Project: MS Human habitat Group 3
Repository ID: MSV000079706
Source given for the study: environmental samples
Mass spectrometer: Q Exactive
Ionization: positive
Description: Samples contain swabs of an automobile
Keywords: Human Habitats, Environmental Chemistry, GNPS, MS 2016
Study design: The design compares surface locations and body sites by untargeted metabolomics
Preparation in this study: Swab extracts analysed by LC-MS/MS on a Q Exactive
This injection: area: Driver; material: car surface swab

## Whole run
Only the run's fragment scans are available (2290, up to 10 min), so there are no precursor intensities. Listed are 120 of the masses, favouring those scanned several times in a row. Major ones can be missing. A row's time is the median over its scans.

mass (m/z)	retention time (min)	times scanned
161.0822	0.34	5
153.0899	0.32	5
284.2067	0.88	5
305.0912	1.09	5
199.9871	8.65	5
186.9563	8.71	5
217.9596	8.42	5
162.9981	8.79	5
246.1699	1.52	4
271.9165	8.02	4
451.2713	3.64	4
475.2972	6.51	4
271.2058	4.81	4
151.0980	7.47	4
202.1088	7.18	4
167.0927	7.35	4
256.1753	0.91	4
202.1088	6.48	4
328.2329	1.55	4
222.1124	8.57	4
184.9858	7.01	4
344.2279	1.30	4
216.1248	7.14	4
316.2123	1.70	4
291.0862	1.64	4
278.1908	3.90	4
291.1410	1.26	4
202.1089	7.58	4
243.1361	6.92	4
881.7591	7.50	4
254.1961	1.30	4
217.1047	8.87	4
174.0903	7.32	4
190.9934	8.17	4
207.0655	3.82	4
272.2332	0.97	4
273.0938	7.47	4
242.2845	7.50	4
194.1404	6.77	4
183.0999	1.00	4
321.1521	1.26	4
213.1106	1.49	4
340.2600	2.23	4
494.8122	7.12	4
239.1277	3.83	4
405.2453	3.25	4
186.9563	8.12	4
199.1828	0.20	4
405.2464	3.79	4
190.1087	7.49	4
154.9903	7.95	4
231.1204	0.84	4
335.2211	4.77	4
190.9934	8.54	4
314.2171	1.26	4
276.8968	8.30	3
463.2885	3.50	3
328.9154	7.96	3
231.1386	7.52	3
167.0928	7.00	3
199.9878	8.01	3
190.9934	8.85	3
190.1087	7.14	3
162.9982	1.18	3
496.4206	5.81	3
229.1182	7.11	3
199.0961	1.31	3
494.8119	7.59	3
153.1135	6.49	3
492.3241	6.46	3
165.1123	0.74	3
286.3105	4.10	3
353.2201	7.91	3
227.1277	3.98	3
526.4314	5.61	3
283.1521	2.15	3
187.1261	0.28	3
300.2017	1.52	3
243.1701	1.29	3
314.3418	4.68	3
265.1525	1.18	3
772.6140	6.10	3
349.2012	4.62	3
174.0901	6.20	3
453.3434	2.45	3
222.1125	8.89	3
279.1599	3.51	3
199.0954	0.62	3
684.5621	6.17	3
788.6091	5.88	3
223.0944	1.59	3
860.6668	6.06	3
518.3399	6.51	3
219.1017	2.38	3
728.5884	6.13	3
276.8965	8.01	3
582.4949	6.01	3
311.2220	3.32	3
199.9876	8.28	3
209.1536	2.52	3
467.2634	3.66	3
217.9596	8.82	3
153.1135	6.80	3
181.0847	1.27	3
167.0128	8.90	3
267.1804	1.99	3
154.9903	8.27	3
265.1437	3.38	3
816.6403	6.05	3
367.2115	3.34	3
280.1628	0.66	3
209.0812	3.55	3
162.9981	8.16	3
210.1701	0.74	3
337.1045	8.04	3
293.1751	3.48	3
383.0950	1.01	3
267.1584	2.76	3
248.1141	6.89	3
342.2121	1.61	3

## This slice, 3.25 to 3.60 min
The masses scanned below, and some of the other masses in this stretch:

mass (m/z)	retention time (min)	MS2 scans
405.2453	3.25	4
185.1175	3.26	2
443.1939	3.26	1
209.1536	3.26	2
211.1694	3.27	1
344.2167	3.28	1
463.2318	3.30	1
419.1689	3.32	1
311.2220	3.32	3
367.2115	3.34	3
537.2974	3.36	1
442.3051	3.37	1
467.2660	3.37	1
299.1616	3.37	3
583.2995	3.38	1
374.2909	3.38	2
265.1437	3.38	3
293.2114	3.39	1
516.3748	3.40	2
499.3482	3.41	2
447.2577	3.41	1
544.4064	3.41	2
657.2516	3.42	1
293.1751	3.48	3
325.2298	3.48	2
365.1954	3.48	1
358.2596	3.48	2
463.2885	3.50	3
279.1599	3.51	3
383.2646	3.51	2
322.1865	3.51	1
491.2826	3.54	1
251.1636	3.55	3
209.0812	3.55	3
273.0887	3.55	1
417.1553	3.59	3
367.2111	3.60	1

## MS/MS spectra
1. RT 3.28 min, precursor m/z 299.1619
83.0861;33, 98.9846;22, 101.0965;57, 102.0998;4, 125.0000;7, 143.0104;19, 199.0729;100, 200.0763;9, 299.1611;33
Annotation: Tentative: Bis(2-butoxyethyl) hydrogen phosphate (C12H27O6P, [M+H]+), CCCCOCCOP(=O)(O)OCCOCCCC, or a close isomer.
Assigned peaks:
  299.1611: C12H28O6P+ (precursor)
  199.0729: C6H16O5P+
  143.0104: C2H8O5P+
  101.0965: C6H13O+
  98.9846: H4O4P+
  83.0861: C6H11+

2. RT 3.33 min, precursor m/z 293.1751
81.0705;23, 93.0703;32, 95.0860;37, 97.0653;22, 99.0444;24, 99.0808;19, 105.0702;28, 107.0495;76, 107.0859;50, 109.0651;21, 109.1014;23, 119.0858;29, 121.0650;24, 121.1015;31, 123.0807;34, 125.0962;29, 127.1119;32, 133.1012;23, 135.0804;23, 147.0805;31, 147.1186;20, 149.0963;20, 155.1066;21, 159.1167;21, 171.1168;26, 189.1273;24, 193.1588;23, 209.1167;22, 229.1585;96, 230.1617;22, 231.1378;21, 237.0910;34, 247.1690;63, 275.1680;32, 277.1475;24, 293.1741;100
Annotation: Ion C17H25O4+, likely [M+H]+ of C17H24O4; structure open. Confidence 0.91.
Candidates for C17H24O4 [M+H]+, with the chance of each:
  33% CC1(C(=O)O)CCCC2(C)C1CCC1=CC(=O)CCC12O
  3% Aquilarabietic acid K, CC1(C(=O)O)CCCC2(C)C3CCC(=O)CC3C(=O)CC12
  64% something else
Assigned peaks:
  293.1741: C17H25O4+ (precursor)
  247.1690: C16H23O2+ (CH2O2 lost)
  231.1378: C15H19O2+ (C2H6O2 lost)
  229.1585: C16H21O+ (CH2O2 + H2O lost)
  209.1167: C12H17O3+ (C5H8O lost)
  193.1588: C13H21O+
  189.1273: C13H17O+
  171.1168: C13H15+
  159.1167: C12H15+
  155.1066: C9H15O2+
  149.0963: C10H13O+
  147.0805: C10H11O+
  135.0804: C9H11O+
  127.1119: C8H15O+
  125.0962: C8H13O+
  123.0807: C8H11O+
  121.1015: C9H13+
  121.0650: C8H9O+
  119.0858: C9H11+
  109.1014: C8H13+
  109.0651: C7H9O+
  107.0859: C8H11+
  107.0495: C7H7O+
  105.0702: C8H9+
  99.0808: C6H11O+
  99.0444: C5H7O2+
  97.0653: C6H9O+
  95.0860: C7H11+
  93.0703: C7H9+
  81.0705: C6H9+

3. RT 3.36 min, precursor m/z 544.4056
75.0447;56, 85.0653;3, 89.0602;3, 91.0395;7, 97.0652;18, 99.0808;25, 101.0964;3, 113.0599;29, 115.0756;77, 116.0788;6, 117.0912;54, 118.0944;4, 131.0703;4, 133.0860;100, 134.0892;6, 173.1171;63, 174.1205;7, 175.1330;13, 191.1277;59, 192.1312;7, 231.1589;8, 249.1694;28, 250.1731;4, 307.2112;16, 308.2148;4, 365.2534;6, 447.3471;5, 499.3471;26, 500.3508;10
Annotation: Ion C26H58NO10+, likely [M+NH4]+ of C26H54O10; structure open. Confidence 0.86.
Assigned peaks:
  499.3471: C24H51O10+ (C2H7N lost)
  249.1694: C12H25O5+
  231.1589: C12H23O4+
  191.1277: C9H19O4+
  175.1330: C9H19O3+
  173.1171: C9H17O3+
  117.0912: C6H13O2+
  115.0756: C6H11O2+
  113.0599: C6H9O2+
  99.0808: C6H11O+
  97.0652: C6H9O+
  91.0395: C3H7O3+
  75.0447: C3H7O2+

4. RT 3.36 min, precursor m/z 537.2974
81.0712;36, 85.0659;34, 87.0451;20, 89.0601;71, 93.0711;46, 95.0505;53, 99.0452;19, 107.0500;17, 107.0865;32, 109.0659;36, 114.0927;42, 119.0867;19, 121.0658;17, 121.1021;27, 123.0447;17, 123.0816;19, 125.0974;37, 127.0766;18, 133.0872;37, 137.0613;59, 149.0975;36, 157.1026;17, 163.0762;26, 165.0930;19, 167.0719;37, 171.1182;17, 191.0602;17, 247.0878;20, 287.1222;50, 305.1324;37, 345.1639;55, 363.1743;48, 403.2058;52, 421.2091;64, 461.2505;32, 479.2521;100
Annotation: Low-mass fragments fit 123.0447 C7H7O2+, 107.0500 C7H7O+, 89.0601 C4H9O2+.

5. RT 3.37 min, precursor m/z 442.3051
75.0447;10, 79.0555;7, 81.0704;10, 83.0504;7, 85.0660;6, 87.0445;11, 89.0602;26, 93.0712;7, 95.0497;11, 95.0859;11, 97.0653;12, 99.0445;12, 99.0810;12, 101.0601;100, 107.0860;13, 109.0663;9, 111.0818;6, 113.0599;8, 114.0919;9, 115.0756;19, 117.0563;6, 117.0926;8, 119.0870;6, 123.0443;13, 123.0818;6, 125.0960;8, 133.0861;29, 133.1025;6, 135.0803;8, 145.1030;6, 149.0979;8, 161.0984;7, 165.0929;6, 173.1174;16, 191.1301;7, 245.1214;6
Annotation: Low-mass fragments fit 173.1174 C9H17O3+, 123.0443 C7H7O2+, 115.0756 C6H11O2+, 114.0919 C6H12NO+, 113.0599 C6H9O2+, 107.0860 C8H11+, 101.0601 C5H9O2+, 99.0810 C6H11O+, 99.0445 C5H7O2+, 97.0653 C6H9O+, 95.0859 C7H11+, 95.0497 C6H7O+, 89.0602 C4H9O2+, 87.0445 C4H7O2+, 81.0704 C6H9+, 75.0447 C3H7O2+.

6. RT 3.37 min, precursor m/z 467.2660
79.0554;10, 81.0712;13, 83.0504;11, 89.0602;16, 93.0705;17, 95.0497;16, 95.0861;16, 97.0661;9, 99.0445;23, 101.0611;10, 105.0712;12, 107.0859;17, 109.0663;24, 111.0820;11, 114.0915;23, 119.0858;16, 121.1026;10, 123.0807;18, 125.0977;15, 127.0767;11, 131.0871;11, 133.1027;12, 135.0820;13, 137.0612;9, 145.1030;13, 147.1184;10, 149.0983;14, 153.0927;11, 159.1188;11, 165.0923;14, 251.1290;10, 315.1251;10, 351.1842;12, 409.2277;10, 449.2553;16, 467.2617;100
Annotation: Neutral losses: H2O to 449.2553. Low-mass fragments fit 123.0807 C8H11O+, 119.0858 C9H11+, 114.0915 C6H12NO+, 107.0859 C8H11+, 99.0445 C5H7O2+, 95.0861 C7H11+, 95.0497 C6H7O+, 93.0705 C7H9+, 89.0602 C4H9O2+.

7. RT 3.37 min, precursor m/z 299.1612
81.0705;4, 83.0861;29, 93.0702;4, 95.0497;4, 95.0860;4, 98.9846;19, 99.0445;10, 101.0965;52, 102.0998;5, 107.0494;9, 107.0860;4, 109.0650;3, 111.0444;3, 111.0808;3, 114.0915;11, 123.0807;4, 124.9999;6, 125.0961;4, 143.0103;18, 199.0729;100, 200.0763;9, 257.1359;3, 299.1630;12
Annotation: [M+H]+ of C12H27O6P; best candidate, uncertain: Bis(2-butoxyethyl) hydrogen phosphate, CCCCOCCOP(=O)(O)OCCOCCCC. Confidence 0.58. Likely class: Organic phosphoric acids and derivatives.
Candidates for C12H27O6P [M+H]+, with the chance of each:
  58% Bis(2-butoxyethyl) hydrogen phosphate, CCCCOCCOP(=O)(O)OCCOCCCC
  42% something else
Assigned peaks:
  299.1630: C12H28O6P+ (precursor)
  199.0729: C6H16O5P+
  143.0103: C2H8O5P+
  124.9999: C2H6O4P+
  107.0860: C8H11+
  107.0494: C7H7O+
  101.0965: C6H13O+
  99.0445: C5H7O2+
  98.9846: H4O4P+
  95.0860: C7H11+
  95.0497: C6H7O+
  83.0861: C6H11+

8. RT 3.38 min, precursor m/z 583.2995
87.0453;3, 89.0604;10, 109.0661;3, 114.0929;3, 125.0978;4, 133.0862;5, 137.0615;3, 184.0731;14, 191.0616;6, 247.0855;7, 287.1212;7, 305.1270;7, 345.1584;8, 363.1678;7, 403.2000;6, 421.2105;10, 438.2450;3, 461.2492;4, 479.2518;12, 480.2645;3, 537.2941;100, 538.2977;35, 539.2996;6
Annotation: Neutral losses: CH2O2 to 537.2941. Low-mass fragments fit 89.0604 C4H9O2+.

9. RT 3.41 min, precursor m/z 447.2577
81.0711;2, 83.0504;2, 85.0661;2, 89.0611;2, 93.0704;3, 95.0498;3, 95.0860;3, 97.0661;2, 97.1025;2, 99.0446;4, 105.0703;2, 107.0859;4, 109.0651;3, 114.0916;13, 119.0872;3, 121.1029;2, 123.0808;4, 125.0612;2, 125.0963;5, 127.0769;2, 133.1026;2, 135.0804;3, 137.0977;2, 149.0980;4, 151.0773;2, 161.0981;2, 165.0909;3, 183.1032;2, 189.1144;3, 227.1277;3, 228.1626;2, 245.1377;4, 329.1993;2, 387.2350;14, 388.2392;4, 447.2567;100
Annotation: Low-mass fragments fit 125.0963 C8H13O+, 123.0808 C8H11O+, 114.0916 C6H12NO+, 109.0651 C7H9O+, 107.0859 C8H11+, 105.0703 C8H9+, 99.0446 C5H7O2+, 95.0860 C7H11+, 95.0498 C6H7O+, 93.0704 C7H9+.

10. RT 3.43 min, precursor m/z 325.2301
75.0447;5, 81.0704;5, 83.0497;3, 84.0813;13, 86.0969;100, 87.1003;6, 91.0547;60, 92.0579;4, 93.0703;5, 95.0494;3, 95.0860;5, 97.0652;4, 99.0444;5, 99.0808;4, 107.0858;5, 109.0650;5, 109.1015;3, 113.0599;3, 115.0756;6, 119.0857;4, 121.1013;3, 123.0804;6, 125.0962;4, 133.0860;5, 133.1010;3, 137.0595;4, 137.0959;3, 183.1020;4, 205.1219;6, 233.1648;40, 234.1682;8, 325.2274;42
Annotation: Low-mass fragments fit 115.0756 C6H11O2+, 99.0444 C5H7O2+, 93.0703 C7H9+, 91.0547 C7H7+, 86.0969 C5H12N+, 84.0813 C5H10N+, 75.0447 C3H7O2+.

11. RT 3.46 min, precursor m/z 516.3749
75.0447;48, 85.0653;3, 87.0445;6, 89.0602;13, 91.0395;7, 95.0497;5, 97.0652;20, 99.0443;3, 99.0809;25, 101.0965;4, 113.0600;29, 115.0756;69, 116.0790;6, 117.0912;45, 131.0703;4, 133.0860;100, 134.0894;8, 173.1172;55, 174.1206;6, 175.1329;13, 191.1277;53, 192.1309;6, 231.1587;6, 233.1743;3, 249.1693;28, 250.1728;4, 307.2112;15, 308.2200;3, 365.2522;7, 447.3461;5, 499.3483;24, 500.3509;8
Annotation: Ion C24H54NO10+, likely [M+NH4]+ of C24H50O10; structure open. Confidence 0.95.
Assigned peaks:
  499.3483: C24H51O10+ (NH3 lost)
  249.1693: C12H25O5+
  231.1587: C12H23O4+
  191.1277: C9H19O4+
  175.1329: C9H19O3+
  173.1172: C9H17O3+
  131.0703: C6H11O3+
  117.0912: C6H13O2+
  115.0756: C6H11O2+
  113.0600: C6H9O2+
  101.0965: C6H13O+
  99.0809: C6H11O+
  97.0652: C6H9O+
  95.0497: C6H7O+
  91.0395: C3H7O3+
  89.0602: C4H9O2+
  87.0445: C4H7O2+
  75.0447: C3H7O2+

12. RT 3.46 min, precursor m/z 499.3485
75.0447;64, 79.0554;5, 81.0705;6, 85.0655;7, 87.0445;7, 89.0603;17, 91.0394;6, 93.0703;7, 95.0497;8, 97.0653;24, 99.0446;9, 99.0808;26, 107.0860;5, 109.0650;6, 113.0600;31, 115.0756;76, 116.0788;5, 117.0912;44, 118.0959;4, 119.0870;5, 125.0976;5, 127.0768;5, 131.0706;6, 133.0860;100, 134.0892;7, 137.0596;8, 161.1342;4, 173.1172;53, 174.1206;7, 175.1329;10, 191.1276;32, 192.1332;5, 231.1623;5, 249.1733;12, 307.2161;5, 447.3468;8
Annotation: Appears at about the same time as scan 11, and the two masses fit one molecule, C24H50O10, as [M+NH4]+ there and [M+H]+ here. The ion is then C24H51O10+.
Assigned peaks:
  191.1276: C9H19O4+
  175.1329: C9H19O3+
  173.1172: C9H17O3+
  137.0596: C8H9O2+
  131.0706: C6H11O3+
  117.0912: C6H13O2+
  115.0756: C6H11O2+
  113.0600: C6H9O2+
  109.0650: C7H9O+
  107.0860: C8H11+
  99.0808: C6H11O+
  99.0446: C5H7O2+
  97.0653: C6H9O+
  95.0497: C6H7O+
  93.0703: C7H9+
  91.0394: C3H7O3+
  89.0603: C4H9O2+
  87.0445: C4H7O2+
  85.0655: C5H9O+
  81.0705: C6H9+
  75.0447: C3H7O2+

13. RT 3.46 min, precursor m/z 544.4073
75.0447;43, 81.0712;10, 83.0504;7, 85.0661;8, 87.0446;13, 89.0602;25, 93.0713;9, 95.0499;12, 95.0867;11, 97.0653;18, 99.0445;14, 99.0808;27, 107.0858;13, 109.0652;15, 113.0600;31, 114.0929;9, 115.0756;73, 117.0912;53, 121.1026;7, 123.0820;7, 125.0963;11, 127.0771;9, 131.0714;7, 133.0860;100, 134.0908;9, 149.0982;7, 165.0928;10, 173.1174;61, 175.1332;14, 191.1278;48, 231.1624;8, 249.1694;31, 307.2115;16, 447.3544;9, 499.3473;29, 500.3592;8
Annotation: Ion C26H58NO10+, likely [M+NH4]+ of C26H54O10; structure open. Confidence 0.83.
Assigned peaks:
  499.3473: C24H51O10+ (C2H7N lost)
  249.1694: C12H25O5+
  191.1278: C9H19O4+
  175.1332: C9H19O3+
  173.1174: C9H17O3+
  125.0963: C8H13O+
  117.0912: C6H13O2+
  115.0756: C6H11O2+
  113.0600: C6H9O2+
  109.0652: C7H9O+
  107.0858: C8H11+
  99.0808: C6H11O+
  99.0445: C5H7O2+
  97.0653: C6H9O+
  95.0499: C6H7O+
  89.0602: C4H9O2+
  87.0446: C4H7O2+
  75.0447: C3H7O2+

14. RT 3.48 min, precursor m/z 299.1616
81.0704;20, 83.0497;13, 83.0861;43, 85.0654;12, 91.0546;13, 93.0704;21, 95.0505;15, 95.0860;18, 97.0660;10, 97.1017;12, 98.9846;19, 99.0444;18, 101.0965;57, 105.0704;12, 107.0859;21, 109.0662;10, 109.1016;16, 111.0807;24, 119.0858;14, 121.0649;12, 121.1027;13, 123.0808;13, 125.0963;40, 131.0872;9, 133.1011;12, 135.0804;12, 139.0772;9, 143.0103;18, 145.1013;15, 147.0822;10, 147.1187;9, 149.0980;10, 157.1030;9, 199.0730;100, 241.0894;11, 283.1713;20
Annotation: [M+H]+ of C12H27O6P; best candidate, uncertain: Bis(2-butoxyethyl) hydrogen phosphate, CCCCOCCOP(=O)(O)OCCOCCCC. Confidence 0.55. Likely class: Organic phosphoric acids and derivatives.
Candidates for C12H27O6P [M+H]+, with the chance of each:
  55% Bis(2-butoxyethyl) hydrogen phosphate, CCCCOCCOP(=O)(O)OCCOCCCC
  45% something else
Assigned peaks:
  199.0730: C6H16O5P+
  145.1013: C11H13+
  143.0103: C2H8O5P+
  135.0804: C9H11O+
  125.0963: C8H13O+
  123.0808: C8H11O+
  121.0649: C8H9O+
  119.0858: C9H11+
  111.0807: C7H11O+
  109.1016: C8H13+
  107.0859: C8H11+
  105.0704: C8H9+
  101.0965: C6H13O+
  99.0444: C5H7O2+
  98.9846: H4O4P+
  97.1017: C7H13+
  95.0860: C7H11+
  93.0704: C7H9+
  91.0546: C7H7+
  85.0654: C5H9O+
  83.0861: C6H11+
  83.0497: C5H7O+
  81.0704: C6H9+

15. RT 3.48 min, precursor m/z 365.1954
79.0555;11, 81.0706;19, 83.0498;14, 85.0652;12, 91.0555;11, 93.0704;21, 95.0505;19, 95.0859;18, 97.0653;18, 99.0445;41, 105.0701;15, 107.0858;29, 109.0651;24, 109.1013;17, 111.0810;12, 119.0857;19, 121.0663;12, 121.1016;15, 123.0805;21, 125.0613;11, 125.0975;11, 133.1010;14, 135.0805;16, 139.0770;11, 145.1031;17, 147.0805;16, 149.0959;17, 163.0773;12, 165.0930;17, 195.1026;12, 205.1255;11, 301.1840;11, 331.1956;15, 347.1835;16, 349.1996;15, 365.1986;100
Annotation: Low-mass fragments fit 135.0805 C9H11O+, 123.0805 C8H11O+, 121.1016 C9H13+, 119.0857 C9H11+, 111.0810 C7H11O+, 109.1013 C8H13+, 109.0651 C7H9O+, 107.0858 C8H11+, 105.0701 C8H9+, 99.0445 C5H7O2+, 97.0653 C6H9O+, 95.0859 C7H11+, 93.0704 C7H9+, 85.0652 C5H9O+, 83.0498 C5H7O+, 81.0706 C6H9+.

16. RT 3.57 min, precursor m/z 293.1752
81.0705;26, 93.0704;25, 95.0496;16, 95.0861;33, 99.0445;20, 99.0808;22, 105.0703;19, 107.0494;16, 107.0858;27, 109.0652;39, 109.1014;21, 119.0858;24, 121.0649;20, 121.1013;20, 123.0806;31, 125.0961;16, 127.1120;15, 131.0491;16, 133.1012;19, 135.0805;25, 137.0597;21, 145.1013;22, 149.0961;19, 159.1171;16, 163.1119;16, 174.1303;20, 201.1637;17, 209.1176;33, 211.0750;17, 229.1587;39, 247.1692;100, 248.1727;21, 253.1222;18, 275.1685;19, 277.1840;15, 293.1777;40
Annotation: Composition C17H25O4+; not identified further. Confidence 0.99.
Assigned peaks:
  293.1777: C17H25O4+ (precursor)
  247.1692: C16H23O2+ (CH2O2 lost)
  229.1587: C16H21O+ (CH2O2 + H2O lost)
  209.1176: C12H17O3+ (C5H8O lost)
  201.1637: C15H21+ (C2H4O4 lost)
  163.1119: C11H15O+
  159.1171: C12H15+
  149.0961: C10H13O+
  145.1013: C11H13+
  137.0597: C8H9O2+
  135.0805: C9H11O+
  131.0491: C9H7O+
  127.1120: C8H15O+
  125.0961: C8H13O+
  123.0806: C8H11O+
  121.1013: C9H13+
  121.0649: C8H9O+
  119.0858: C9H11+
  109.1014: C8H13+
  109.0652: C7H9O+
  107.0858: C8H11+
  107.0494: C7H7O+
  105.0703: C8H9+
  99.0808: C6H11O+
  99.0445: C5H7O2+
  95.0861: C7H11+
  95.0496: C6H7O+
  93.0704: C7H9+
  81.0705: C6H9+

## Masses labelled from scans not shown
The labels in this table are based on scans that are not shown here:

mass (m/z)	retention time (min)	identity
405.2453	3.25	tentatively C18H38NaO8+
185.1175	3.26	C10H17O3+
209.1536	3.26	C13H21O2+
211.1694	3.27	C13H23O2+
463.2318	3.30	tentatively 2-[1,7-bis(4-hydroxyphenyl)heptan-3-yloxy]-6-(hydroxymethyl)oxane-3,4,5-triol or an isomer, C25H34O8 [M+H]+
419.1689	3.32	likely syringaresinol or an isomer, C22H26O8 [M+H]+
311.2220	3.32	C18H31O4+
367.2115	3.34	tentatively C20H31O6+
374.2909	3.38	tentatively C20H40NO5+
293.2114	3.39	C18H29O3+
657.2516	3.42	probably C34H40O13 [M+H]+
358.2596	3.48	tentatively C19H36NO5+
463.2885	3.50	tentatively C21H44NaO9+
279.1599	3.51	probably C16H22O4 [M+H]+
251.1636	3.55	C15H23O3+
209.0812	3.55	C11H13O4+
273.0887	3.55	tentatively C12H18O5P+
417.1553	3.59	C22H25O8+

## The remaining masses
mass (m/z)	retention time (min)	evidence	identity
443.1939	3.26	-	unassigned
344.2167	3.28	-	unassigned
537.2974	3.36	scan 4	unassigned
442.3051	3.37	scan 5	unassigned
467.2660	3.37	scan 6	unassigned
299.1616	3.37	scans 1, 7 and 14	tentatively Bis(2-butoxyethyl) hydrogen phosphate or an isomer, C12H27O6P [M+H]+, usually a lab contaminant
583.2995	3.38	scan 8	unassigned
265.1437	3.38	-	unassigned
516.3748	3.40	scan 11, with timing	probably [M+NH4]+ of the molecule that gives 499.3482 (C24H50O10)
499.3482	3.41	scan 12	probably C24H50O10 [M+H]+
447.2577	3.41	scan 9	unassigned
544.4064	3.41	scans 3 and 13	probably C26H54O10 [M+NH4]+
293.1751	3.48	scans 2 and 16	probably C17H24O4 [M+H]+
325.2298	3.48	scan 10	unassigned
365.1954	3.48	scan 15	unassigned
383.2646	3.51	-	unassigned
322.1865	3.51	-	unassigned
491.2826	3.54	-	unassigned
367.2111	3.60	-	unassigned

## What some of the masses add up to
- At 3.41 min, 2 masses probably come from one molecule, C24H50O10: 499.3482 [M+H]+ and 516.3748 [M+NH4]+.